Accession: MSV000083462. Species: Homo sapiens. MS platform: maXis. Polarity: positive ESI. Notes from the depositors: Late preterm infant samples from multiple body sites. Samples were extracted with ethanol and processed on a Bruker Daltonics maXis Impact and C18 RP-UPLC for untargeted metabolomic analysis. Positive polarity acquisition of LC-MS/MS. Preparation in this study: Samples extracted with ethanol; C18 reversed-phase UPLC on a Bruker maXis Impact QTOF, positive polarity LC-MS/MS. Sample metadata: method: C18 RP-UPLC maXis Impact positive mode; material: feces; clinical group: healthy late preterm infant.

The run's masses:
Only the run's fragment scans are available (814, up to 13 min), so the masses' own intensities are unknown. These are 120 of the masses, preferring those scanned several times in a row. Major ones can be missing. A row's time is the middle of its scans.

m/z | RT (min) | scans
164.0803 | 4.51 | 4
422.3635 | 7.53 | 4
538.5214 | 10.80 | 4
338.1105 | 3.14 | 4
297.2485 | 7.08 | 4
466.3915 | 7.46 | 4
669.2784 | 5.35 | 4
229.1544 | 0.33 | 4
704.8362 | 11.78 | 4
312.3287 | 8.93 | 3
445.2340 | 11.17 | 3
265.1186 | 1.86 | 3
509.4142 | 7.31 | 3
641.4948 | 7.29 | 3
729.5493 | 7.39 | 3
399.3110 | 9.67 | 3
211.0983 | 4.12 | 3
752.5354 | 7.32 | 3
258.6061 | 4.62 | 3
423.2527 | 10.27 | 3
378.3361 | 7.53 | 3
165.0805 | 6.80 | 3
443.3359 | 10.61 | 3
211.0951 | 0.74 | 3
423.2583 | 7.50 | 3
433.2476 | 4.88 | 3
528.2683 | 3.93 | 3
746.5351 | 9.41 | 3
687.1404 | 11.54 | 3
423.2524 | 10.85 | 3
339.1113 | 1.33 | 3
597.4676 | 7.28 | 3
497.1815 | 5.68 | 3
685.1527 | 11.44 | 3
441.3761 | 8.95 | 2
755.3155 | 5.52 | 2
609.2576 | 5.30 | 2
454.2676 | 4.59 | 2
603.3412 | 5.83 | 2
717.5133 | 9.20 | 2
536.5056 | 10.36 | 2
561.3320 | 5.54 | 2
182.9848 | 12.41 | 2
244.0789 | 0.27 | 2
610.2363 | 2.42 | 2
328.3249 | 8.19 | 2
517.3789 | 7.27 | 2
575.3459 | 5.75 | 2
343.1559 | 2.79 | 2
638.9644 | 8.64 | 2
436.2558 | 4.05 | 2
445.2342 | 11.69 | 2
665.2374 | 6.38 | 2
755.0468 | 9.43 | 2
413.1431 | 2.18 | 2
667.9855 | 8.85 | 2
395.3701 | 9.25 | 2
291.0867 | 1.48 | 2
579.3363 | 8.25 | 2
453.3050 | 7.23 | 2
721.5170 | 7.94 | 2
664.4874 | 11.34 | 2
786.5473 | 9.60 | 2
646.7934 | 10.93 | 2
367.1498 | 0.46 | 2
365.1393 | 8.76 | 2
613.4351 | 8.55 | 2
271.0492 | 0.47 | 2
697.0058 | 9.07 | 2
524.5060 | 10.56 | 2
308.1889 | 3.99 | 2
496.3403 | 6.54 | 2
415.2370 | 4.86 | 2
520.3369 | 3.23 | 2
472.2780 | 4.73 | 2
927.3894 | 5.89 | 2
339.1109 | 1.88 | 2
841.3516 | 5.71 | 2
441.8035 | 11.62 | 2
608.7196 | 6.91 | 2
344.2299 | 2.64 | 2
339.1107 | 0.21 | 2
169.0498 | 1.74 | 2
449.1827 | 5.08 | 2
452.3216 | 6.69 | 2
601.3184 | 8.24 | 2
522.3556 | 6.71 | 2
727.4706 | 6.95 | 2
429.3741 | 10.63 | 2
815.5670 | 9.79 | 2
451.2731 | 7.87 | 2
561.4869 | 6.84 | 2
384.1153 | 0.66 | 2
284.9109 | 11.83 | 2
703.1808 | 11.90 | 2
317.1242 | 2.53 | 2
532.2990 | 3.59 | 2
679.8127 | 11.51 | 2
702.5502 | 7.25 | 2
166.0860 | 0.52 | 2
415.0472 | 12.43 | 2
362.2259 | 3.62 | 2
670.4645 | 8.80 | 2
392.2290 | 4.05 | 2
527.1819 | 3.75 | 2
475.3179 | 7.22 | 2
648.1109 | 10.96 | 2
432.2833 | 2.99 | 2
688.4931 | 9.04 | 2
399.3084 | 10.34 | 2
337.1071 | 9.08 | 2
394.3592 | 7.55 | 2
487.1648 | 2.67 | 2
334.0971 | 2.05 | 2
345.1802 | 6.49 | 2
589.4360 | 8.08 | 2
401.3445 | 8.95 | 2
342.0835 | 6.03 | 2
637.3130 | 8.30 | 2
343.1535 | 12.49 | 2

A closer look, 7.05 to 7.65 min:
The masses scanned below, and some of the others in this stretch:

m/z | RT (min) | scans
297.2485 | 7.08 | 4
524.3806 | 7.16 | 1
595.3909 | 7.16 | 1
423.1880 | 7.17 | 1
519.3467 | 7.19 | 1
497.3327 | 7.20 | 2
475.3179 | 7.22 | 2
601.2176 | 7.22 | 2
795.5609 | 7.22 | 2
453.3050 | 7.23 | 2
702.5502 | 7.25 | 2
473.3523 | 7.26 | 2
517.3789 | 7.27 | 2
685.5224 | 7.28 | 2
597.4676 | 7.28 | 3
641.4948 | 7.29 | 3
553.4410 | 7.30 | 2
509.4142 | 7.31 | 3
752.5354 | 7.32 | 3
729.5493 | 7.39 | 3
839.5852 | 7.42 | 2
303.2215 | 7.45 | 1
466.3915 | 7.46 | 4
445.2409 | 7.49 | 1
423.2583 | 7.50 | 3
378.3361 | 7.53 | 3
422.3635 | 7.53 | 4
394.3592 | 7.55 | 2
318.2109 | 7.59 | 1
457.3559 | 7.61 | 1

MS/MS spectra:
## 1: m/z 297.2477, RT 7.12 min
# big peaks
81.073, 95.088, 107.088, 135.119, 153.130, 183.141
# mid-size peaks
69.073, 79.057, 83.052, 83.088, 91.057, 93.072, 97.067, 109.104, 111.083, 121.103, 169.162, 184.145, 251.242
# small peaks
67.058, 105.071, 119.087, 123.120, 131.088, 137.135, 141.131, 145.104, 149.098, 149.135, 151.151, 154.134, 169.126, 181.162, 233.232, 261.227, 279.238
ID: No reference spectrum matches. Formula: undetermined. Mass differences fit CH2O2 to 251.242. By mass alone: 135.119 C10H15+, 121.103 C9H13+, 107.088 C8H11+, 95.088 C7H11+, 93.072 C7H9+.

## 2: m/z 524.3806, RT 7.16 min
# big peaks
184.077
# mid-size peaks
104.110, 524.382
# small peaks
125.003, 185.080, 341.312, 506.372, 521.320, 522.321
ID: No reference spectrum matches. Tentative formulas, best first: C26H54NO9+ 0.71. If right, neutral C26H53NO9, [M+H]+. Assuming C26H54NO9+: assigned product ions: 506.372 C26H52NO8+, 184.077 C12H10NO+.

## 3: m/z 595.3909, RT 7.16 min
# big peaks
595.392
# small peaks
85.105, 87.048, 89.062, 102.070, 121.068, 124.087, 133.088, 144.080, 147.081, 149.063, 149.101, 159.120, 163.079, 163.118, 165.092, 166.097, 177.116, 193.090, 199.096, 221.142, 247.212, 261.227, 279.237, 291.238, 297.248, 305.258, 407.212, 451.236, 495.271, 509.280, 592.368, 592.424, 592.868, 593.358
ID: Ion formula probably C31H56NaO9+. Another ion of the same compound would help confirm this.

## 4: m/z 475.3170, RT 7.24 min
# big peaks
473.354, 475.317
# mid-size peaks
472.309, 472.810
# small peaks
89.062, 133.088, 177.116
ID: Ion formula probably C27H43N2O5+. This spectrum alone may not be enough to confirm it. Much of the strong signal is not assigned to this ion.

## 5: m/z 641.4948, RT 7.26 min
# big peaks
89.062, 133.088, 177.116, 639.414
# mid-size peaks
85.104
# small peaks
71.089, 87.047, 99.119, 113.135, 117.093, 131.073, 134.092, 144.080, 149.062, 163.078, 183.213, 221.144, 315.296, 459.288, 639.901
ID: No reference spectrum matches. Formula: undetermined. By mass alone: 117.093 C6H13O2+, 113.135 C8H17+.

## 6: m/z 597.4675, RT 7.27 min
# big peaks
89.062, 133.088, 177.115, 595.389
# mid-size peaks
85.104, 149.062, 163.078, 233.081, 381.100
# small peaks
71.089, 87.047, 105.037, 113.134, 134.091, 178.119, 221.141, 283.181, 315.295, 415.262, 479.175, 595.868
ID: Ion C31H65O10+, likely [M+H]+ of C31H64O10; structure open. A better scan would help confirm this.
Structure candidates for C31H64O10 [M+H]+, most likely first: CCCCCCCCCCCCCOCCOCCOCCOCCOCCOCCOCCOCCOCCO (19%) | CC(C)CCCCCCCCCCOCCOCCOCCOCCOCCOCCOCCOCCOCCO (3%) | none of these (78%)
Peaks: 315.295 C19H39O3+ | 221.141 C10H21O5+ | 177.115 C8H17O4+ | 163.078 C10H11O2+ | 149.062 C9H9O2+ | 133.088 C6H13O3+ | 113.134 C8H17+

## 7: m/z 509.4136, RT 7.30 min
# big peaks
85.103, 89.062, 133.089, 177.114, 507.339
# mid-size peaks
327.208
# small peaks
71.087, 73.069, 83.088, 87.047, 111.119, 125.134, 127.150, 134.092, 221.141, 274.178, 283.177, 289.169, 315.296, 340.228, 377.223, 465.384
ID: Ion formula probably C27H57O8+. Much of the strong signal is not assigned to this ion.

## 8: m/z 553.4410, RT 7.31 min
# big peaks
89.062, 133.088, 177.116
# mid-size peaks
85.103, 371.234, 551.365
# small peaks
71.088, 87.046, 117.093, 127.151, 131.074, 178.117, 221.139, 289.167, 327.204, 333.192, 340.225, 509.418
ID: Ion formula probably C28H61N2O8+. Another ion of the same compound would help confirm this.
Peaks: 509.418 C26H57N2O7+ | 327.204 C14H31O8+ | 289.167 C14H25O6+ | 117.093 C6H13O2+ | 87.046 C4H7O2+ | 85.103 C6H13+

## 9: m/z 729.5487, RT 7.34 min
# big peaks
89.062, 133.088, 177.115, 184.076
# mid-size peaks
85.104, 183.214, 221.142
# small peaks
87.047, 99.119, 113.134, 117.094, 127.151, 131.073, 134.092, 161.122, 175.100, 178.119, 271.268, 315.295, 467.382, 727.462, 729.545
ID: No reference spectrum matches. Formula: undetermined. By mass alone: 127.151 C9H19+, 89.062 C4H9O2+. Possible markers: 89.062 (polyethylene glycol unit).

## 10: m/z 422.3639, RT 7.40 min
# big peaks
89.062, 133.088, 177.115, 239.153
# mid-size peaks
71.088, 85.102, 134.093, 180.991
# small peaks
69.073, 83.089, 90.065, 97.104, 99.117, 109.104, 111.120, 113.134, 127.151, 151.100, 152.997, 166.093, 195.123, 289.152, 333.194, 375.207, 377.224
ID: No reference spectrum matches. Formula: undetermined. By mass alone: 127.151 C9H19+, 113.134 C8H17+, 99.117 C7H15+, 85.102 C6H13+.

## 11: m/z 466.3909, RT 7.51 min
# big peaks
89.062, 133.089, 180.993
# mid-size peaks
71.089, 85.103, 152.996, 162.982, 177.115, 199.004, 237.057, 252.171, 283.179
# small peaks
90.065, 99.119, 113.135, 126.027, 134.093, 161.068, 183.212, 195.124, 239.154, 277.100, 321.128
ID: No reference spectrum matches. Formula: undetermined. By mass alone: 89.062 C4H9O2+, 85.103 C6H13+. Possible markers: 89.062 (polyethylene glycol unit).

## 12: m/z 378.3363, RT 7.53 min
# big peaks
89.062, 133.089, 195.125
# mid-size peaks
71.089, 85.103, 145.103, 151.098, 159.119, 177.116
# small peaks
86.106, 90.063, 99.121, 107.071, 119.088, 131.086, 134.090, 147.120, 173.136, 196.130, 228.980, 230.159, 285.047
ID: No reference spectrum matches. Formula: undetermined. By mass alone: 89.062 C4H9O2+, 85.103 C6H13+. Possible markers: 89.062 (polyethylene glycol unit).

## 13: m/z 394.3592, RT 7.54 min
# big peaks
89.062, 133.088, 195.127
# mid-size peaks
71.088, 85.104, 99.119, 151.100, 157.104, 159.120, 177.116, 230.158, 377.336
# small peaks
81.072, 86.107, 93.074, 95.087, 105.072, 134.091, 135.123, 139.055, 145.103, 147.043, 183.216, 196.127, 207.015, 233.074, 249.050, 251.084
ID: Ion formula C21H48NO5+; adduct and structure open. A better scan would help confirm this.

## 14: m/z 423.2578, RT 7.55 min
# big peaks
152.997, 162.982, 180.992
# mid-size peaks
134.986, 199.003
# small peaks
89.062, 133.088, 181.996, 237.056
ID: Ion formula probably C20H40O7P+. A better scan would help confirm this.
Structure candidates for C20H39O7P [M+H]+, most likely first: dibutyl 2-dibutoxyphosphorylbutanedioate, CCCCOC(=O)CC(C(=O)OCCCC)P(=O)(OCCCC)OCCCC (33%) | none of these (67%)
Peaks: 237.056 C8H14O6P+ | 180.992 C4H6O6P+ | 162.982 C4H4O5P+ | 152.997 C3H6O5P+ | 134.986 C3H4O4P+ | 133.088 C6H13O3+ | 89.062 C4H9O2+

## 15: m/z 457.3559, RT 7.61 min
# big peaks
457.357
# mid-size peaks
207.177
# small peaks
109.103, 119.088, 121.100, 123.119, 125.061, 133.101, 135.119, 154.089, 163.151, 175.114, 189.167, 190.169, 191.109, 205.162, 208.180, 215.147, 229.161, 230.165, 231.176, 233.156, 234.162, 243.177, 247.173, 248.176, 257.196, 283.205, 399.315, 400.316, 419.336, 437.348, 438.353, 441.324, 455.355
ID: Ion formula probably C24H50NaO6+. Another ion of the same compound would help confirm this.

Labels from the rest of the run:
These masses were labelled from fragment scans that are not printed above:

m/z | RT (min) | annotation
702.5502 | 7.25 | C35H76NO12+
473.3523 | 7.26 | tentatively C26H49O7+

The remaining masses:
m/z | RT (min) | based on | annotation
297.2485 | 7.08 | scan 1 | no label
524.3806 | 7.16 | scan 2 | no label
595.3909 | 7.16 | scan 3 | tentatively C31H56NaO9+
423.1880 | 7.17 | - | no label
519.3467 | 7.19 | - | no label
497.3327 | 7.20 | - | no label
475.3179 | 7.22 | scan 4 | tentatively C27H43N2O5+ (the spectrum may be mixed)
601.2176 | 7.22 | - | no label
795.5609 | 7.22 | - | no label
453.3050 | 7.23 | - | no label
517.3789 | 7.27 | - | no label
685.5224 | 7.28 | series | likely a PEG-type polymer or detergent, one of a series with steps of C2H4O
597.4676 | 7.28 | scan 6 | probably C31H64O10 [M+H]+, in a PEG-type series, so probably a contaminant
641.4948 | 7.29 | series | likely a PEG-type polymer or detergent, one of a series with steps of C2H4O
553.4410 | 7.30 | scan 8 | tentatively C28H61N2O8+
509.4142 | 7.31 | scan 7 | tentatively C27H57O8+ (the spectrum may be mixed), in a PEG-type series, so probably a contaminant
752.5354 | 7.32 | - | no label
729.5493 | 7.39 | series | likely a PEG-type polymer or detergent, one of a series with steps of C2H4O
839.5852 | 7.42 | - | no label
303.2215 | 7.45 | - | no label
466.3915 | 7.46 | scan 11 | no label
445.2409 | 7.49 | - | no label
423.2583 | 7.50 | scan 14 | tentatively C20H40O7P+
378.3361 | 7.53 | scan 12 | no label
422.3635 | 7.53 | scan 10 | no label
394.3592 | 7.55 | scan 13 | probably C21H48NO5+
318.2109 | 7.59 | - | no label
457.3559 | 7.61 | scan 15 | tentatively C24H50NaO6+